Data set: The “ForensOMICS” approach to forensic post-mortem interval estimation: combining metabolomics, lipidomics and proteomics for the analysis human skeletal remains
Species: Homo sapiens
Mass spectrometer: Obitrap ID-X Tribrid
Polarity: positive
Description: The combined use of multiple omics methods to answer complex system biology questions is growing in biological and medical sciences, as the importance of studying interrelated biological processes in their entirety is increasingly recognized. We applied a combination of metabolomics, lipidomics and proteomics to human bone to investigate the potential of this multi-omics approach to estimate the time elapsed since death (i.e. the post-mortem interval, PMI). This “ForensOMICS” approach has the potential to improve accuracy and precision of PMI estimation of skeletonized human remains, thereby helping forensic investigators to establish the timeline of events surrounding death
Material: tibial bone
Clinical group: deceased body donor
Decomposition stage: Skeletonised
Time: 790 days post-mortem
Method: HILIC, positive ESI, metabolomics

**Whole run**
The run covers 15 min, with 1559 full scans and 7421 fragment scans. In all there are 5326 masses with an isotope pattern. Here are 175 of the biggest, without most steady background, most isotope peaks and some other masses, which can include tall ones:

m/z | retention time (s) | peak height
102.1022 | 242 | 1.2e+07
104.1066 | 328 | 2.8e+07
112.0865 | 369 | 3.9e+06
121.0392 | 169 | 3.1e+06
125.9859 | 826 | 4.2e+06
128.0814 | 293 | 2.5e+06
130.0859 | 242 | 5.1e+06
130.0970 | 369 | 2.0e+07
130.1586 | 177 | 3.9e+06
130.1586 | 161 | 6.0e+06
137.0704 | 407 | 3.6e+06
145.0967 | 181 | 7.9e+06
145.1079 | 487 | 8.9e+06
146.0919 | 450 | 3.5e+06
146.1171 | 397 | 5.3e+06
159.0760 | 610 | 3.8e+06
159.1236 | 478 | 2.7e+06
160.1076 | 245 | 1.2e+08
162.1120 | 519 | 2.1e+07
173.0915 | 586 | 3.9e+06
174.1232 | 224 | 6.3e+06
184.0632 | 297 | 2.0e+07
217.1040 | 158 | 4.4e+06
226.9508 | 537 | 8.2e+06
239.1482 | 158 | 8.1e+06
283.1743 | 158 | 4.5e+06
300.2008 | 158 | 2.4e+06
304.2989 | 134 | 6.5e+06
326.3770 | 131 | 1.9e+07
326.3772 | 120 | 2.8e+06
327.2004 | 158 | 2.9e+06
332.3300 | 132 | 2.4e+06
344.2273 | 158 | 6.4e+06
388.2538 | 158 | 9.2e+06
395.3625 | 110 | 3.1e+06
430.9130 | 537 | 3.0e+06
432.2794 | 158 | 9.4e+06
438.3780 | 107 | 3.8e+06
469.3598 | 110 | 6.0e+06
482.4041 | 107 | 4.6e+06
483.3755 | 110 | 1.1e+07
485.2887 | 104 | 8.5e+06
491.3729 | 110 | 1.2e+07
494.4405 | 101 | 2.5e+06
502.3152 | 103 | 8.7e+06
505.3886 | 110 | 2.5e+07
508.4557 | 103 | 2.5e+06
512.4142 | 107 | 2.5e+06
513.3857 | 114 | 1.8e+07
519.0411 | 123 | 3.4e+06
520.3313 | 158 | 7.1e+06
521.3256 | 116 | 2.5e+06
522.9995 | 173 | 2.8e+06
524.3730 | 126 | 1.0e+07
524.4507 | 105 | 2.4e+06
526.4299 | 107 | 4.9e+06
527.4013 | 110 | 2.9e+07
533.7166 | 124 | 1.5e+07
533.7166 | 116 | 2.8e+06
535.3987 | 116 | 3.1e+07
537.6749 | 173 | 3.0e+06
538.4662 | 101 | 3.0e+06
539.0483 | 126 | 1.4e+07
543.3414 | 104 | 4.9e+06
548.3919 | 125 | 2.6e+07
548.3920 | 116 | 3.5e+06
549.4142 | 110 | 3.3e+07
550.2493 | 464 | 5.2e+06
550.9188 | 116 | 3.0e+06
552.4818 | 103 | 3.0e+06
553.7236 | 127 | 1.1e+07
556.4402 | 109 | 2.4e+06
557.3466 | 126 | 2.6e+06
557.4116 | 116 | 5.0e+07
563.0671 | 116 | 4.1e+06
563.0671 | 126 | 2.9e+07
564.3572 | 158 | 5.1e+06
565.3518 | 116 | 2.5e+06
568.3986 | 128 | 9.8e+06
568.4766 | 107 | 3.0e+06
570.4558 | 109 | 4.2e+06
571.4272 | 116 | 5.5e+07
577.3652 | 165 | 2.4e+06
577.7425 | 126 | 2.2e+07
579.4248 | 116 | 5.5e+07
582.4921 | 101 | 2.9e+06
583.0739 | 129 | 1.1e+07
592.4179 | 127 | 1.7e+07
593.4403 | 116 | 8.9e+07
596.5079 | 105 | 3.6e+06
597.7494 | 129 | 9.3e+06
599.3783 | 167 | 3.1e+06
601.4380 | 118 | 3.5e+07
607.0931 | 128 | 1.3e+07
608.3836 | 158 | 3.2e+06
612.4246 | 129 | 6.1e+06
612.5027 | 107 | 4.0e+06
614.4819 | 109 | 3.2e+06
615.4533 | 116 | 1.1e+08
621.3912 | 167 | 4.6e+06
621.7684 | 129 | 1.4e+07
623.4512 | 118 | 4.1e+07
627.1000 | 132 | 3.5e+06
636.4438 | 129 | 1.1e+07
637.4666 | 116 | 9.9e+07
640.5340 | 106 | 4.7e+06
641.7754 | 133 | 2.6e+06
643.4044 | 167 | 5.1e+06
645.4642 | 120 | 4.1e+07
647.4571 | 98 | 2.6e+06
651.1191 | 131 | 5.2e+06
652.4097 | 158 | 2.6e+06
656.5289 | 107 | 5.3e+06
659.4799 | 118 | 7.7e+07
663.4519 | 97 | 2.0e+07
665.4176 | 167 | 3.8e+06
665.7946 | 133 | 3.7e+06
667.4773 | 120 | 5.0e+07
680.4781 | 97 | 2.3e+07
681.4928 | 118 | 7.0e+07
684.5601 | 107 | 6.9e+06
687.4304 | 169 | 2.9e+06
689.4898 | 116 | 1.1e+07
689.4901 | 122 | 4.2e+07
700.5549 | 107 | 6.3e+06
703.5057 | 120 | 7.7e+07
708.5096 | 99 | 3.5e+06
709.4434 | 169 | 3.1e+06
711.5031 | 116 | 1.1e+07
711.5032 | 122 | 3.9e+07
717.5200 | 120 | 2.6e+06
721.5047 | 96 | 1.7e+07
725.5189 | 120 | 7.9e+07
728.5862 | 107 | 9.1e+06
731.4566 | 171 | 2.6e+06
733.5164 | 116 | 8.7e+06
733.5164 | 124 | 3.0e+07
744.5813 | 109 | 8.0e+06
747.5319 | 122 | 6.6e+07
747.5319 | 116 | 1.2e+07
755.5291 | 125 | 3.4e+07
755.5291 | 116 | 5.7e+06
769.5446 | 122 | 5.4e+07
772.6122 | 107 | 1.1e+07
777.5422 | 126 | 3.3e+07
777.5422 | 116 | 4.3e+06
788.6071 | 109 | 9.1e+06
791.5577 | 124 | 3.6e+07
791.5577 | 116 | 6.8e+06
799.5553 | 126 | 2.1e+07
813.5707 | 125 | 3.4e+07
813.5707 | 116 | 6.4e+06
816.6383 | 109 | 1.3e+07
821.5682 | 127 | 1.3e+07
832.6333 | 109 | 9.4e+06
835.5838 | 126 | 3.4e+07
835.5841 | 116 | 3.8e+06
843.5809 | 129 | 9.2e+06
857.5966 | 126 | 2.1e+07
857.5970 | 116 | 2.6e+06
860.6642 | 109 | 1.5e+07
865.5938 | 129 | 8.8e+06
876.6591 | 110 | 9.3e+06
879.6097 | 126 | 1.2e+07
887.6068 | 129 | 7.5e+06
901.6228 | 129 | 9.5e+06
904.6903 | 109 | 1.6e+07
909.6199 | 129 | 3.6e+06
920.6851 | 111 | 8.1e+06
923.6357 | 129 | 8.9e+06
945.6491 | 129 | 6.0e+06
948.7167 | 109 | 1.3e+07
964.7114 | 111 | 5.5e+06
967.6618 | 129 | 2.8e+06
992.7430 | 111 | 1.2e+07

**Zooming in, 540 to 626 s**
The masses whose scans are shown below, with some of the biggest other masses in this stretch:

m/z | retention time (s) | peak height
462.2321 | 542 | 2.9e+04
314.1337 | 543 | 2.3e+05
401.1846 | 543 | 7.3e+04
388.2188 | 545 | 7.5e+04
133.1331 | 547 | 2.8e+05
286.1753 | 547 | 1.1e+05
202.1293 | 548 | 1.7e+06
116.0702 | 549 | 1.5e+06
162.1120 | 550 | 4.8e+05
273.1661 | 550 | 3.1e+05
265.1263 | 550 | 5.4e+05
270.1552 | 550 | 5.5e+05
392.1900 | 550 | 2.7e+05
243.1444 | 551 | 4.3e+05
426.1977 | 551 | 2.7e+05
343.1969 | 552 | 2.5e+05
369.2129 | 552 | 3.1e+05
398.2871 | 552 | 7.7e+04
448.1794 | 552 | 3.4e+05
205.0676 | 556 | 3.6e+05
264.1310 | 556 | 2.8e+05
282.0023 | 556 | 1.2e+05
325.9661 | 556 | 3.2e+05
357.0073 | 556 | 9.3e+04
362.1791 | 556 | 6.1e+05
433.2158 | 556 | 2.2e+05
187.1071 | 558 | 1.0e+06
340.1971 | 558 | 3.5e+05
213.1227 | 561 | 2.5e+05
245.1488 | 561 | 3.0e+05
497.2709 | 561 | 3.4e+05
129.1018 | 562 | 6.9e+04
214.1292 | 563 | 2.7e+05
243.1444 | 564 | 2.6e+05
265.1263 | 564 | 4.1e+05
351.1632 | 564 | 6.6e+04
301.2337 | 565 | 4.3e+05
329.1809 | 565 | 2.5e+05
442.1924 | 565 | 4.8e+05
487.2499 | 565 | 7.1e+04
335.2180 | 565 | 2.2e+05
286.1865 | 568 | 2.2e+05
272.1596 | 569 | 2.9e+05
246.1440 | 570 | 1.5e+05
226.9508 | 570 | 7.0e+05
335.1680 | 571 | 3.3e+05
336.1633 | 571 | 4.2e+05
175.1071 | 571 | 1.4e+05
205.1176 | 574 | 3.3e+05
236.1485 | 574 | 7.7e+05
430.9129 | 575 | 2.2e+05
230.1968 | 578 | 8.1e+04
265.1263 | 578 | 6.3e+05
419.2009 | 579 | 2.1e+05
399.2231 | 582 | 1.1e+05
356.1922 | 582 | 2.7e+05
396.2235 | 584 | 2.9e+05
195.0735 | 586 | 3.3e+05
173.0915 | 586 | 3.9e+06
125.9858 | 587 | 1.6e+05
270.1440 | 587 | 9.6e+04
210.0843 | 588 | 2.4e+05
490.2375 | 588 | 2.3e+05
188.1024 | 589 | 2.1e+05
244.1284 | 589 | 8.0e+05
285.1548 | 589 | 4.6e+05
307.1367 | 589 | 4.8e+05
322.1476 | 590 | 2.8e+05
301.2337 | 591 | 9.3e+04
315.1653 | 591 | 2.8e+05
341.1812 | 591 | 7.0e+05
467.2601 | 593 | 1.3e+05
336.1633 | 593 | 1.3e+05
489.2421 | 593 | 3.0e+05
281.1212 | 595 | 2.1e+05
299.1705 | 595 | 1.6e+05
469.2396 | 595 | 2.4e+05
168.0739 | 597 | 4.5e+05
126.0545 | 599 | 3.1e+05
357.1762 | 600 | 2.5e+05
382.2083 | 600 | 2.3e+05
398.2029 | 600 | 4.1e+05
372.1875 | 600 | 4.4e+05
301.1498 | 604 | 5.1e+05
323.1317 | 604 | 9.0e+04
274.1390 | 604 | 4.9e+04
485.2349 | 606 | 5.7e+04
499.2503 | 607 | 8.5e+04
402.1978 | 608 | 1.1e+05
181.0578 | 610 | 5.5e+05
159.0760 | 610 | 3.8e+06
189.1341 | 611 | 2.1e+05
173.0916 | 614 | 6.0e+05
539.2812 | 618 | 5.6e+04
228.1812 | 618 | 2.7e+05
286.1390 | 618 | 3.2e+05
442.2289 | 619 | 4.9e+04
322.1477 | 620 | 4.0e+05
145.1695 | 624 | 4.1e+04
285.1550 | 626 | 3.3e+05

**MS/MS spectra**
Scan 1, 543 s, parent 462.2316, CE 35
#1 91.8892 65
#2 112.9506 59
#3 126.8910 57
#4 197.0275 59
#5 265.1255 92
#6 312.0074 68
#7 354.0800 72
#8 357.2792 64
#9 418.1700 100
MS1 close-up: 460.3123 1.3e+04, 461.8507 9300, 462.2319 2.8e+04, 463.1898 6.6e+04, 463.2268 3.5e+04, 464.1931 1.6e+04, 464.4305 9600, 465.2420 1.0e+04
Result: The ion is C20H33N5NaO6+. Another ion of the same compound would help confirm this. Some main peaks are unassigned, so the spectrum may be mixed.

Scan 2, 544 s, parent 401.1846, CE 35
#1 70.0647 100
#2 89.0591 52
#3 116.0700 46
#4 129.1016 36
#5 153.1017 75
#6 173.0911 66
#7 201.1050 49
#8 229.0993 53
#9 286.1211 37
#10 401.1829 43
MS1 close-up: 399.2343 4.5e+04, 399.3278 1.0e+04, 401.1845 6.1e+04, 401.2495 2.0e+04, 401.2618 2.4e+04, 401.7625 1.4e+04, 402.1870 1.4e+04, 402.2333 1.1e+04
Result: Likely formula C17H28N4O5S ([M+H]+, ion C17H29N4O5S+). (p = 0.87).
Structure candidates for C17H28N4O5S [M+H]+, most likely first:
  CSCCC(NC(=O)C1CCCN1)C(=O)NCC(=O)N1CCCC1C(=O)O (in silico) 16%
  none of these 84%
Assigned peaks:
  70.0647 C4H8N+
  116.0700 C5H10NO2+
  129.1016 C6H13N2O+
  153.1017 C8H13N2O+
  173.0911 C7H13N2O3+
  201.1050 C9H17N2OS+
  229.0993 C10H17N2O2S+
  286.1211 C12H20N3O3S+
  401.1829 C17H29N4O5S+ (precursor)

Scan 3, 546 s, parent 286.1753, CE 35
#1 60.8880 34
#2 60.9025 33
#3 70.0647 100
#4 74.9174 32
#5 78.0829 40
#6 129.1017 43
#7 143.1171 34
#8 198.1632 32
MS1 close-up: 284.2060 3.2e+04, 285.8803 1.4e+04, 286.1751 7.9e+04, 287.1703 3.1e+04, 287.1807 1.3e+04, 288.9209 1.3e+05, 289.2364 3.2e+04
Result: Tentative composition C13H24N3O4+. (p = 0.72). Class: Carboxylic acids and derivatives.
Assigned peaks:
  70.0647 C4H8N+
  129.1017 C6H13N2O+
  143.1171 C7H15N2O+

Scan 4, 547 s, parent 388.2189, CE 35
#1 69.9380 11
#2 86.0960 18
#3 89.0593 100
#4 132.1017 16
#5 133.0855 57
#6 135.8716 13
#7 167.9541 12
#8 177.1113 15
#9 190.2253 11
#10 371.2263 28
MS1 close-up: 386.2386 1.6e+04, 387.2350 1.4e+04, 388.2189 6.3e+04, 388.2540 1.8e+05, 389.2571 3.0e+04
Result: No confident formula. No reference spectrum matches. The spectrum may be mixed.

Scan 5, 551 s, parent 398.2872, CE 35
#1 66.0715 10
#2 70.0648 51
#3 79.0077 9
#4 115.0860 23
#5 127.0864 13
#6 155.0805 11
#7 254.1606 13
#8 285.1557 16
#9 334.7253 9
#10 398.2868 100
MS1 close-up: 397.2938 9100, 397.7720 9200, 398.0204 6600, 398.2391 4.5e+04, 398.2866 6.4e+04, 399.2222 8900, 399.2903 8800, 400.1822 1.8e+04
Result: No confident formula. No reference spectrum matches.

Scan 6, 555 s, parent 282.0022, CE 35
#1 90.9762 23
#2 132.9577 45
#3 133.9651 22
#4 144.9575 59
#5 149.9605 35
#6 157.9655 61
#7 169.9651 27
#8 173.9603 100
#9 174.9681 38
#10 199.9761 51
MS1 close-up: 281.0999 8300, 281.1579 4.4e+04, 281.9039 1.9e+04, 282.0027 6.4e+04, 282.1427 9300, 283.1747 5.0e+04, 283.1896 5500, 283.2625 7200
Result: Likely inorganic or metal-containing ion. (p = 0.80)

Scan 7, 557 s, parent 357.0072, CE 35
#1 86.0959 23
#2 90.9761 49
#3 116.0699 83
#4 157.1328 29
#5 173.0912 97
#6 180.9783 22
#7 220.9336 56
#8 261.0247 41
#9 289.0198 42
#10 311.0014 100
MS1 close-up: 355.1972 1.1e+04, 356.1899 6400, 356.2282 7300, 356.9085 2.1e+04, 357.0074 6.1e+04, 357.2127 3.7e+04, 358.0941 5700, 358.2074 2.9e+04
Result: Neutral losses: CH2O2 to 311.0014. Tentative formulas, best first: C13H14BrN2O5+, score 0.13. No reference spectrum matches.

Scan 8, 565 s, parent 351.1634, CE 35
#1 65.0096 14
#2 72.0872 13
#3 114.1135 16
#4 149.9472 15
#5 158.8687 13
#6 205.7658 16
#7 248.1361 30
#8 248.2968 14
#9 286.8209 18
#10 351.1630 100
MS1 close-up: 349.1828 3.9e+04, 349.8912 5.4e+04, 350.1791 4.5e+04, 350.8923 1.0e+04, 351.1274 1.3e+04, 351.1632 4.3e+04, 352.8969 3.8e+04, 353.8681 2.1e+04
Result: The ion is C14H24N4NaO5+. Another ion of the same compound would help confirm this.

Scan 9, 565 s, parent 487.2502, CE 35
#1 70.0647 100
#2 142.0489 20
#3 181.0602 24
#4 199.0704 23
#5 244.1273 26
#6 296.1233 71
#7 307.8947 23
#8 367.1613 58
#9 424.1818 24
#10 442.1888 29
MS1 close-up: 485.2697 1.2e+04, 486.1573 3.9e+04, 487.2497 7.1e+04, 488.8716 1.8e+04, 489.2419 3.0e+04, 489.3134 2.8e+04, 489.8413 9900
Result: No confident formula. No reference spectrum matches.

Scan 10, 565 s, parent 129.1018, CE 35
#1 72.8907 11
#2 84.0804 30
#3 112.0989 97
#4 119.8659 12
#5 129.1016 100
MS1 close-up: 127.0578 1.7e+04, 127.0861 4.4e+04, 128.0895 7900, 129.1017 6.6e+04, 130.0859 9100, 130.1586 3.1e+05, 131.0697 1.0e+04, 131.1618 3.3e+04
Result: Likely formula C6H12N2O ([M+H]+, ion C6H13N2O+). (p = 0.89).
Structure candidates for C6H12N2O [M+H]+, most likely first:
  3-hydroxy-3,8-diazabicyclo[3.2.1]octane, ON1CC2CCC(C1)N2 8%
  NC1CCCCNC1=O 8%
  none of these 84%
Assigned peaks:
  84.0804 C5H10N+
  129.1016 C6H13N2O+ (precursor)

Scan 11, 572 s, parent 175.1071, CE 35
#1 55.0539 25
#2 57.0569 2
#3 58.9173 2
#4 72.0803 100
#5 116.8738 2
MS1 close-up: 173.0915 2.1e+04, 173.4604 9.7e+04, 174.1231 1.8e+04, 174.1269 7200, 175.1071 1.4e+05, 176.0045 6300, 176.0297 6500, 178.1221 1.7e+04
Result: Tentatively Gly-Val, CC(C)C(NC(=O)CN)C(=O)O or a related isomer (C7H14N2O3, [M+H]+). (p = 0.54). Class: Carboxylic acids and derivatives.
Assigned peaks:
  55.0539 C4H7+
  72.0803 C4H10N+

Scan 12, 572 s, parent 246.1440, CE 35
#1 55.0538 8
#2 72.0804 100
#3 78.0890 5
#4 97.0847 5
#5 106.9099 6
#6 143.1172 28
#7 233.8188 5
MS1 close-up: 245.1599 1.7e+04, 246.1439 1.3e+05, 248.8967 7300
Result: Likely formula C10H19N3O4 ([M+H]+, ion C10H20N3O4+). (p = 0.90).
Structure candidates for C10H19N3O4 [M+H]+, most likely first:
  Ala-Val-Gly, CC(N)C(=O)NC(C(=O)NCC(=O)O)C(C)C 11%
  none of these 89%
Assigned peaks:
  55.0538 C4H7+
  72.0804 C4H10N+
  143.1172 C7H15N2O+

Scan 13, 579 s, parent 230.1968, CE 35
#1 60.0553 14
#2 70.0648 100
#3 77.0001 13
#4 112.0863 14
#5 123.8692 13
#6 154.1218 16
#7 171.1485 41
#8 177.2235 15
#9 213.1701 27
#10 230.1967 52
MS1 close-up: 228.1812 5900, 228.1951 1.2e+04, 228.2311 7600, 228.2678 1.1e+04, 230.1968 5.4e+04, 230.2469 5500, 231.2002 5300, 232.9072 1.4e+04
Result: Likely formula C10H23N5O ([M+H]+, ion C10H24N5O+). (p = 0.95). Class: Carboxylic acids and derivatives.
Assigned peaks:
  70.0648 C4H8N+
  112.0863 C5H10N3+
  171.1485 C9H19N2O+
  213.1701 C10H21N4O+
  230.1967 C10H24N5O+ (precursor)

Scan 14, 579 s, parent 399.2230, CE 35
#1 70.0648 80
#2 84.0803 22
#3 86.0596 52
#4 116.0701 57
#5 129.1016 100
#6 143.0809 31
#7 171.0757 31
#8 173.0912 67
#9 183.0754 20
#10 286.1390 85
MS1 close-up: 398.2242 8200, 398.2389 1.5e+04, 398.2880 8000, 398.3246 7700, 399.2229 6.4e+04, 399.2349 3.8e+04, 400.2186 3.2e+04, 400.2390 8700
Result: Tentative formulas, best first: C18H31N4O6+, score 0.62. If right, neutral C18H30N4O6, [M+H]+. If C18H31N4O6+: assigned product ions: 286.1390 C12H20N3O5+, 183.0754 C8H11N2O3+, 173.0912 C7H13N2O3+, 171.0757 C7H11N2O3+, 143.0809 C6H11N2O2+, 129.1016 C6H13N2O+, 116.0701 C5H10NO2+, 86.0596 C4H8NO+, 84.0803 C5H10N+, 70.0648 C4H8N+. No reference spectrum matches.

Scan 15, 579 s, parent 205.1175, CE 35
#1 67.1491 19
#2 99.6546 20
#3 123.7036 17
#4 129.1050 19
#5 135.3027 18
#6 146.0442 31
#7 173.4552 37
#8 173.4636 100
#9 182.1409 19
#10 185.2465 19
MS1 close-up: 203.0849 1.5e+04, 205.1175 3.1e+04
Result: Tentative composition C8H17N2O4+. Some main peaks are unassigned, so the spectrum may be mixed.

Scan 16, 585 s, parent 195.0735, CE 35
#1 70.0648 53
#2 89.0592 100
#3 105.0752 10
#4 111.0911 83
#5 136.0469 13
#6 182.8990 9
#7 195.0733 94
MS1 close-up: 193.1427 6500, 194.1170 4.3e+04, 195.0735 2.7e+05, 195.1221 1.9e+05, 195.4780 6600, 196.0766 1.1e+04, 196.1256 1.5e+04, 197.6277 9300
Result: Likely formula C7H12N2O3 ([M+Na]+, ion C7H12N2NaO3+). Another ion of the same compound would help confirm this. (p = 0.83).
Assigned peaks:
  70.0648 C4H8N+
  89.0592 C4H9O2+
  111.0911 C6H11N2+
  195.0733 C7H12N2NaO3+ (precursor)

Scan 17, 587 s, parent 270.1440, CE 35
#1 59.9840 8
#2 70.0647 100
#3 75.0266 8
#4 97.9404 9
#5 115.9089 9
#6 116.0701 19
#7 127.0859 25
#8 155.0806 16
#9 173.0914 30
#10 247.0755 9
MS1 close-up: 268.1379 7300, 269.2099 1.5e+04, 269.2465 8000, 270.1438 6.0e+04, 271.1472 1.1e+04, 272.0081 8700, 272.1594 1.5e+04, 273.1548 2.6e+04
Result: Likely Gly-Pro-Pro, NCC(=O)N1CCCC1C(=O)N1CCCC1C(=O)O or a close isomer (C12H19N3O4, [M+H]+). (p = 0.76). Class: Polypeptides.
Assigned peaks:
  70.0647 C4H8N+
  116.0701 C5H10NO2+
  127.0859 C6H11N2O+
  155.0806 C7H11N2O2+
  173.0914 C7H13N2O3+

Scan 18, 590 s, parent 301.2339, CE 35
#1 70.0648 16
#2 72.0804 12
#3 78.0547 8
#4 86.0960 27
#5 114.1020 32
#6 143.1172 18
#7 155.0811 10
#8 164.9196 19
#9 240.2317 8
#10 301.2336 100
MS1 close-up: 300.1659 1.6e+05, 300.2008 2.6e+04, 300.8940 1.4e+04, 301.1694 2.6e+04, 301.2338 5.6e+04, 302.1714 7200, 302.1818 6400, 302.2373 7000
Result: No confident formula. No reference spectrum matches.

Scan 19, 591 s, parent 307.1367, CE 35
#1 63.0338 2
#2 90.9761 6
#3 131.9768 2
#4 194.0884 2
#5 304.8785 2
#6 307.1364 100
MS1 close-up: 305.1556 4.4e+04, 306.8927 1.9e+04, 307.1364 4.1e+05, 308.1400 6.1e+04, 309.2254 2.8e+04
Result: Tentative composition C12H20N4NaO4+. This scan alone may not settle the call.

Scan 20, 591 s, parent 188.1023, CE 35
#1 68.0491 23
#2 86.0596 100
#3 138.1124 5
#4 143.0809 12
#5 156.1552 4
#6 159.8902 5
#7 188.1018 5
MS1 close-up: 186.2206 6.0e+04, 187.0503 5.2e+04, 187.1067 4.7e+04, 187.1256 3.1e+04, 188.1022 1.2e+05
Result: Tentatively N-(2-amino-2-oxoethyl)-4-hydroxypyrrolidine-2-carboxamide, NC(=O)CNC(=O)C1CC(O)CN1 or a related isomer (C7H13N3O3, [M+H]+). (p = 0.66). Class: Carboxylic acids and derivatives.
Assigned peaks:
  68.0491 C4H6N+
  86.0596 C4H8NO+
  143.0809 C6H11N2O2+
  188.1018 C7H14N3O3+ (precursor)

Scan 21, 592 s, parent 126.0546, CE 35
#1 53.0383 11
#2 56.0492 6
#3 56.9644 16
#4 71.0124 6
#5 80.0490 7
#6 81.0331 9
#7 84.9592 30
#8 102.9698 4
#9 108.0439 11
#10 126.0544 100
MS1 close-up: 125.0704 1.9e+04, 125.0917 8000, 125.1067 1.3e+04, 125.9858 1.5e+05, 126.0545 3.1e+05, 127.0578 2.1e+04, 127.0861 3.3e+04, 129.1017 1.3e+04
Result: Likely formula C6H7NO2 ([M+H]+, ion C6H8NO2+). (p = 0.80).
Structure candidates for C6H7NO2 [M+H]+, most likely first:
  7-methyl-4H-1,4-oxazepin-5-one, CC1=CC(=O)NC=CO1 9%
  2-methyl-4H-1,4-oxazepin-5-one, CC1=CNC(=O)C=CO1 6%
  Cc1occc(=O)c1N (in silico) 4%
  2-methyl-1,4-oxazepin-6-ol, CC1=CN=CC(O)=CO1 3%
  Cc1c(N)occc1=O (in silico) 3%
  none of these 75%
Assigned peaks:
  53.0383 C4H5+
  56.0492 C3H6N+
  71.0124 C3H3O2+
  80.0490 C5H6N+
  81.0331 C5H5O+
  108.0439 C6H6NO+
  126.0544 C6H8NO2+ (precursor)

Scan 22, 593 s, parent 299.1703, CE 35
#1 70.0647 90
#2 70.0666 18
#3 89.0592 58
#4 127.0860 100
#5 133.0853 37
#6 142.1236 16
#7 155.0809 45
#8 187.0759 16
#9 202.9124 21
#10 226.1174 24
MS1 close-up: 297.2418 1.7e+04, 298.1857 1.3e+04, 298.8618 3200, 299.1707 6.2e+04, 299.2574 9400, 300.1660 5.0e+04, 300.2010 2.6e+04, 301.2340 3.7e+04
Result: Tentative composition C13H23N4O4+. (p = 0.57).
Assigned peaks:
  70.0647 C4H8N+
  89.0592 C4H9O2+
  127.0860 C6H11N2O+
  133.0853 C6H13O3+
  155.0809 C7H11N2O2+
  226.1174 C10H16N3O3+

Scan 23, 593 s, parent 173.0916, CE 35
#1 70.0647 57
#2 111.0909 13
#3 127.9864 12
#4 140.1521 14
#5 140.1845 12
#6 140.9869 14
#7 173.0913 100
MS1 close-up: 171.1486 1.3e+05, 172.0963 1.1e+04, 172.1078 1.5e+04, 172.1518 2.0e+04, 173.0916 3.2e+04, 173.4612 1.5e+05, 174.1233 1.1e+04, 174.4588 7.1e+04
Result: Elutes with scan 16, and together they fit one molecule, C7H12N2O3, as [M+Na]+ there and [M+H]+ here. That would make the ion C7H13N2O3+.
Assigned peaks:
  70.0647 C4H8N+
  111.0909 C6H11N2+
  173.0913 C7H13N2O3+ (precursor)

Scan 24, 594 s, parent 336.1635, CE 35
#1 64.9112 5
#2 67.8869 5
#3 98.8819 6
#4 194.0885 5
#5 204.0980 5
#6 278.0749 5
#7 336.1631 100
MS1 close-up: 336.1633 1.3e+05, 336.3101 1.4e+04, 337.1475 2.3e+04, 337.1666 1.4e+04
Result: The ion is C13H23N5NaO4+. Another ion of the same compound would help confirm this.

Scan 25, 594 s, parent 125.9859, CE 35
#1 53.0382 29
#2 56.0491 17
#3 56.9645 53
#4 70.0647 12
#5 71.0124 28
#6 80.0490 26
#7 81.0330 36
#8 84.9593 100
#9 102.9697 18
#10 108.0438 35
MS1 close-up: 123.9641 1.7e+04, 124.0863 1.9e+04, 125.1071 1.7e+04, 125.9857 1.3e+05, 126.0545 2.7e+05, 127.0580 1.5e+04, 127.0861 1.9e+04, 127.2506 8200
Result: No confident formula. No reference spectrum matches. The spectrum may be mixed.

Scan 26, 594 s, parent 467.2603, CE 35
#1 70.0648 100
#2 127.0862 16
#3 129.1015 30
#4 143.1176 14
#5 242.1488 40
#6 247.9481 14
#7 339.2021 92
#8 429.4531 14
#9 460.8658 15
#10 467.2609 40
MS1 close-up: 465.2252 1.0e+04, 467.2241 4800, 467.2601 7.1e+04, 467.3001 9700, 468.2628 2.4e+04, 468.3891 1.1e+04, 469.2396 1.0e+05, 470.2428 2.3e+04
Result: No confident formula. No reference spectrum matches.

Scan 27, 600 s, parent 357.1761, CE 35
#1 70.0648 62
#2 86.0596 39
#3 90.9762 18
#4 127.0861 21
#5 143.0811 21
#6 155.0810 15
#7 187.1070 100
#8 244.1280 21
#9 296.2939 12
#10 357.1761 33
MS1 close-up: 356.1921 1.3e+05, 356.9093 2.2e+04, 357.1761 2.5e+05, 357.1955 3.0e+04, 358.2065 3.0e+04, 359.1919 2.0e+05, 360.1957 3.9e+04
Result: Likely formula C15H24N4O6 ([M+H]+, ion C15H25N4O6+). This scan alone may not settle the call. (p = 0.93).
Structure candidates for C15H24N4O6 [M+H]+, most likely first:
  CC(NC(=O)C1CCCN1C(=O)CNC(=O)C1CC(O)CN1)C(=O)O (in silico) 16%
  none of these 84%
Assigned peaks:
  70.0648 C4H8N+
  86.0596 C4H8NO+
  127.0861 C6H11N2O+
  143.0811 C6H11N2O2+
  155.0810 C7H11N2O2+
  187.1070 C8H15N2O3+
  244.1280 C10H18N3O4+
  357.1761 C15H25N4O6+ (precursor)

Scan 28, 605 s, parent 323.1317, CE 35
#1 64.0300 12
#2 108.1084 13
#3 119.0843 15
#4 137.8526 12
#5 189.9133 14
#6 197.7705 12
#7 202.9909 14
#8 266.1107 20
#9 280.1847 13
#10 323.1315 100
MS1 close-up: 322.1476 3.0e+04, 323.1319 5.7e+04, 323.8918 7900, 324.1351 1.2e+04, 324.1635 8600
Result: The ion is C12H20N4NaO5+. Another ion of the same compound would help confirm this.

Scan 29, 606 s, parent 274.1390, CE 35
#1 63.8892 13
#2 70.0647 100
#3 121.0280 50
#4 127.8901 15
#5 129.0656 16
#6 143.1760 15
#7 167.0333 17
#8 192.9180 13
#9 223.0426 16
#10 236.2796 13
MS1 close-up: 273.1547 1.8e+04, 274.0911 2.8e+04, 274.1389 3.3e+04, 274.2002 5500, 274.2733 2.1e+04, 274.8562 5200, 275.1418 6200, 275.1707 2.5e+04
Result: Likely formula C11H19N3O5 ([M+H]+, ion C11H20N3O5+). This scan alone may not settle the call. (p = 0.93) The spectrum may be mixed.
Structure candidates for C11H19N3O5 [M+H]+, most likely first:
  Pro-Ser-Ala, CC(NC(=O)C(CO)NC(=O)C1CCCN1)C(=O)O 13%
  none of these 87%
Assigned peaks:
  70.0647 C4H8N+
  121.0280 C7H5O2+
  129.0656 C5H9N2O2+
  167.0333 C8H7O4+

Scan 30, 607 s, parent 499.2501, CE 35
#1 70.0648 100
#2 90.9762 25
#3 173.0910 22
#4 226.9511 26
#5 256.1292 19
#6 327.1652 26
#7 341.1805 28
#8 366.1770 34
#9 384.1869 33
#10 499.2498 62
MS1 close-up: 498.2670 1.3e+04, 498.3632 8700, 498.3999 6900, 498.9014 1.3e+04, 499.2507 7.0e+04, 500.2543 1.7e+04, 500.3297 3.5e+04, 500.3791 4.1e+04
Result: No confident formula. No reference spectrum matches.

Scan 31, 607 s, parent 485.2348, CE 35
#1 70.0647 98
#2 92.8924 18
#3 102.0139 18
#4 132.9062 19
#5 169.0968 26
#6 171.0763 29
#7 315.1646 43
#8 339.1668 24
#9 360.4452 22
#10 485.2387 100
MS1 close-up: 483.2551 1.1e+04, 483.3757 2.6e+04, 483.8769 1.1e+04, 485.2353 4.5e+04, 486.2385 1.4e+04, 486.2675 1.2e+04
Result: No confident formula. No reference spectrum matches.

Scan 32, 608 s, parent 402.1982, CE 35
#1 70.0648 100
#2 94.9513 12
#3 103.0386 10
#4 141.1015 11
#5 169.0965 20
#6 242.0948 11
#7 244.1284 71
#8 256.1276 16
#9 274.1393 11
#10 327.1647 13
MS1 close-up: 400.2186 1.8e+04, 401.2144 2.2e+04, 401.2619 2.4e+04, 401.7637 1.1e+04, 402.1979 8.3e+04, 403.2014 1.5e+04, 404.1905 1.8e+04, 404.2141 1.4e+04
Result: Likely formula C16H27N5O7 ([M+H]+, ion C16H28N5O7+). (p = 0.88). Class: Polypeptides. This scan alone may not settle the call.
Assigned peaks:
  70.0648 C4H8N+
  103.0386 C4H7O3+
  141.1015 C7H13N2O+
  169.0965 C8H13N2O2+
  244.1284 C10H18N3O4+
  256.1276 C11H18N3O4+
  274.1393 C11H20N3O5+
  327.1647 C14H23N4O5+

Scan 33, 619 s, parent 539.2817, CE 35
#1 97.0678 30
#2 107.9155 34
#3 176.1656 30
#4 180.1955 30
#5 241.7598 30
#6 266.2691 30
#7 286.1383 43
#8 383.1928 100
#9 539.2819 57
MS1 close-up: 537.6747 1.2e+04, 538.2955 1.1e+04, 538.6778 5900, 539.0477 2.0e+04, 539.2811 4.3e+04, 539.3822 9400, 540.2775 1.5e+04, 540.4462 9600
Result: The ion is C24H39N6O8+. This scan alone may not settle the call.

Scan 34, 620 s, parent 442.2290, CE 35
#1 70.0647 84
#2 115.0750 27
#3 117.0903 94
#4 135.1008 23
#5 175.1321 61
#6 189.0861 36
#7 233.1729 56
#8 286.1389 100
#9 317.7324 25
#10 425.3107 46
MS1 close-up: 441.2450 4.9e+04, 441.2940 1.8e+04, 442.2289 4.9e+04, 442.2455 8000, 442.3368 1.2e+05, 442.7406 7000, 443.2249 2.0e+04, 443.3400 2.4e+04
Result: No confident formula. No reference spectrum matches. The spectrum may be mixed.

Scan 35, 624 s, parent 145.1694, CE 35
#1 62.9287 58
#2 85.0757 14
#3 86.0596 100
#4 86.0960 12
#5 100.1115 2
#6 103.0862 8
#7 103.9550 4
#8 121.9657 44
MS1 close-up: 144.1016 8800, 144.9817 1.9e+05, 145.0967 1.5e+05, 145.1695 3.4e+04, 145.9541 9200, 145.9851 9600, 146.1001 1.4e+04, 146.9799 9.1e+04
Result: Tentative composition C8H21N2+. Some main peaks are unassigned, so the spectrum may be mixed. The spectrum may be mixed.

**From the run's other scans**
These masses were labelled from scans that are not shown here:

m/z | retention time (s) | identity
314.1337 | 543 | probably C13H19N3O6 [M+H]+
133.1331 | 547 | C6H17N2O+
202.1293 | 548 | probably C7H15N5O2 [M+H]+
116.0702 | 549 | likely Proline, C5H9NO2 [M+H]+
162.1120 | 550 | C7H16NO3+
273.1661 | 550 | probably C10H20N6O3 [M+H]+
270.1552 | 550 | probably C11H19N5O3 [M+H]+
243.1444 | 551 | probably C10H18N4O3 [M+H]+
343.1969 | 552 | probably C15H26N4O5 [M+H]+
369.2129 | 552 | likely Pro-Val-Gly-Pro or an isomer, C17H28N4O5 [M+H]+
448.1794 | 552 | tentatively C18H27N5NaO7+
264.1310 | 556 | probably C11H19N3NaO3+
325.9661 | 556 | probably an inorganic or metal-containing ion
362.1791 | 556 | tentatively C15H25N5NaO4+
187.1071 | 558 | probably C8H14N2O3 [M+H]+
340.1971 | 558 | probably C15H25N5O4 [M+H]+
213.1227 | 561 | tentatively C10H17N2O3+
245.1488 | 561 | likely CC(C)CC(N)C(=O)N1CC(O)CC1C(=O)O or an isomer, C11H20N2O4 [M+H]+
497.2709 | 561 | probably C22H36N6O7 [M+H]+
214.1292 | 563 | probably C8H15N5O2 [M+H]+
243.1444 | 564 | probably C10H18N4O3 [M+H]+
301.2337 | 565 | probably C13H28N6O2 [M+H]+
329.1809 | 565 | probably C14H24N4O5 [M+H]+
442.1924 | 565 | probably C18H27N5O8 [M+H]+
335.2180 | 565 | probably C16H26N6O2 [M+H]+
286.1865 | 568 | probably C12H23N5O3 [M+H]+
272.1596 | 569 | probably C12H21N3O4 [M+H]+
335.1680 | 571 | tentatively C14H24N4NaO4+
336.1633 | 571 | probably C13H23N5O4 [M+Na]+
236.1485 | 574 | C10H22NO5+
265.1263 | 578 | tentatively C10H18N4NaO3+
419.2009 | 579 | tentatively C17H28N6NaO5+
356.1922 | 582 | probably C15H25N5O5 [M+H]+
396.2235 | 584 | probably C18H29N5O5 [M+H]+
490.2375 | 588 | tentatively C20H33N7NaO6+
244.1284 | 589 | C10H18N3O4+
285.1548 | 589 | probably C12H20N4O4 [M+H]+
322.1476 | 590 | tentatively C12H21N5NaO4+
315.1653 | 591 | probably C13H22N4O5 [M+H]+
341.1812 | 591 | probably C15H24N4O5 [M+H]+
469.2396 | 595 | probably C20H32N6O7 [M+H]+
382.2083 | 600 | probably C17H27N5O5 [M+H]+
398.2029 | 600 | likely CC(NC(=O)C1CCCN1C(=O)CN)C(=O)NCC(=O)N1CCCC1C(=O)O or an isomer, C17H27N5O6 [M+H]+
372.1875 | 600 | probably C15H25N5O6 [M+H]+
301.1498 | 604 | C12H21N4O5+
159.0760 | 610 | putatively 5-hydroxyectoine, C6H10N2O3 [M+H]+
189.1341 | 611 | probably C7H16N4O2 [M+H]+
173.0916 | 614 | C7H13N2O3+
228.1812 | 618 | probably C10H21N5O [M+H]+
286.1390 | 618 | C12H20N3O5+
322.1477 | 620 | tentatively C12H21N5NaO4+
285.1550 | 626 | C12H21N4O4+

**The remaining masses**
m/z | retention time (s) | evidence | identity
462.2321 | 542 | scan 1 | probably C20H33N5NaO6+ (the spectrum may be mixed)
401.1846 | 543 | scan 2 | probably C17H28N4O5S [M+H]+
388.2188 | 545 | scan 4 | no label
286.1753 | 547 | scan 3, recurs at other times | tentatively C13H24N3O4+ (perhaps background, or a peak's tail)
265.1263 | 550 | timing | probably [M+Na]+ of the molecule that gives 243.1444 (C10H18N4O3)
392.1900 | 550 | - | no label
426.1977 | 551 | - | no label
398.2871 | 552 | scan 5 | no label
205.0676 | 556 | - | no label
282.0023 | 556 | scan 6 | probably an inorganic or metal-containing ion
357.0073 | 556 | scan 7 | no label
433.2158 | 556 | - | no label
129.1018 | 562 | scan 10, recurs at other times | probably C6H12N2O [M+H]+ (perhaps background, or a peak's tail)
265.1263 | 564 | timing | probably [M+Na]+ of the molecule that gives 243.1444 (C10H18N4O3)
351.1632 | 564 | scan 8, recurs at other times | probably C14H24N4NaO5+ (perhaps background, or a peak's tail)
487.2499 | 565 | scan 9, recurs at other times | no label (perhaps background, or a peak's tail)
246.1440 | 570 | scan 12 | probably C10H19N3O4 [M+H]+
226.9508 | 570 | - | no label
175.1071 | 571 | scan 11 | tentatively Gly-Val or an isomer, C7H14N2O3 [M+H]+
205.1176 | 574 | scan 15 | tentatively C8H17N2O4+ (the spectrum may be mixed)
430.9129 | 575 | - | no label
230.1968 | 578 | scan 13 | probably C10H23N5O [M+H]+
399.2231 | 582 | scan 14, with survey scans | probably an isotope peak of 396.2235
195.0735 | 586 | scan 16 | probably C7H12N2O3 [M+Na]+
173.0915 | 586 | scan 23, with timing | probably [M+H]+ of the molecule that gives 195.0735 (C7H12N2O3)
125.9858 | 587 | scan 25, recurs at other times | no label (perhaps background, or a peak's tail)
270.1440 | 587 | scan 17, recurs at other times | likely Gly-Pro-Pro or an isomer, C12H19N3O4 [M+H]+ (perhaps background, or a peak's tail)
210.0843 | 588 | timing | probably [M+Na]+ of the molecule that gives 188.1024 (C7H13N3O3)
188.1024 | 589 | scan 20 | tentatively N-(2-amino-2-oxoethyl)-4-hydroxypyrrolidine-2-carboxamide or an isomer, C7H13N3O3 [M+H]+
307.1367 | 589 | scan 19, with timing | probably [M+Na]+ of the molecule that gives 285.1548 (C12H20N4O4)
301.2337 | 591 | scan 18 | no label
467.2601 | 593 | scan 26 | no label
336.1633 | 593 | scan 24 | probably C13H23N5NaO4+
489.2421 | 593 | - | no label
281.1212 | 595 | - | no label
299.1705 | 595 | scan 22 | tentatively C13H23N4O4+
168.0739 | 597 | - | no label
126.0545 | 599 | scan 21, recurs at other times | probably C6H7NO2 [M+H]+ (perhaps background, or a peak's tail)
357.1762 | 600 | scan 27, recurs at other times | probably C15H24N4O6 [M+H]+ (perhaps background, or a peak's tail)
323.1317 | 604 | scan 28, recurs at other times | probably C12H20N4NaO5+ (perhaps background, or a peak's tail)
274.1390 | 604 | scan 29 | probably C11H19N3O5 [M+H]+ (the spectrum may be mixed)
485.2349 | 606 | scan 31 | no label
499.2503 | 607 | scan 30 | no label
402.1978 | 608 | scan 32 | probably C16H27N5O7 [M+H]+
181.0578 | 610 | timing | probably [M+Na]+ of the molecule that gives 159.0760 (putatively 5-hydroxyectoine)
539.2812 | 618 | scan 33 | probably C24H39N6O8+
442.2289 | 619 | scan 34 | no label
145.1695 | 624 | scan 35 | tentatively C8H21N2+ (the spectrum may be mixed)

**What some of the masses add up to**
- At 551 s, 2 masses probably come from one molecule, C10H18N4O3: 243.1444 [M+H]+ and 265.1263 [M+Na]+.
- At 564 s, 2 masses probably come from one molecule, C10H18N4O3: 243.1444 [M+H]+ and 265.1263 [M+Na]+.
- At 586 s, 2 masses probably come from one molecule, C7H12N2O3: 195.0735 [M+Na]+ and 173.0915 [M+H]+.
- At 589 s, 2 masses probably come from one molecule, tentatively N-(2-amino-2-oxoethyl)-4-hydroxypyrrolidine-2-carboxamide or an isomer (C7H13N3O3): 188.1024 [M+H]+ and 210.0843 [M+Na]+.
- At 589 s, 2 masses probably come from one molecule, C12H20N4O4: 285.1548 [M+H]+ and 307.1367 [M+Na]+.
- At 610 s, 2 masses probably come from one molecule, putatively 5-hydroxyectoine (C6H10N2O3): 159.0760 [M+H]+ and 181.0578 [M+Na]+.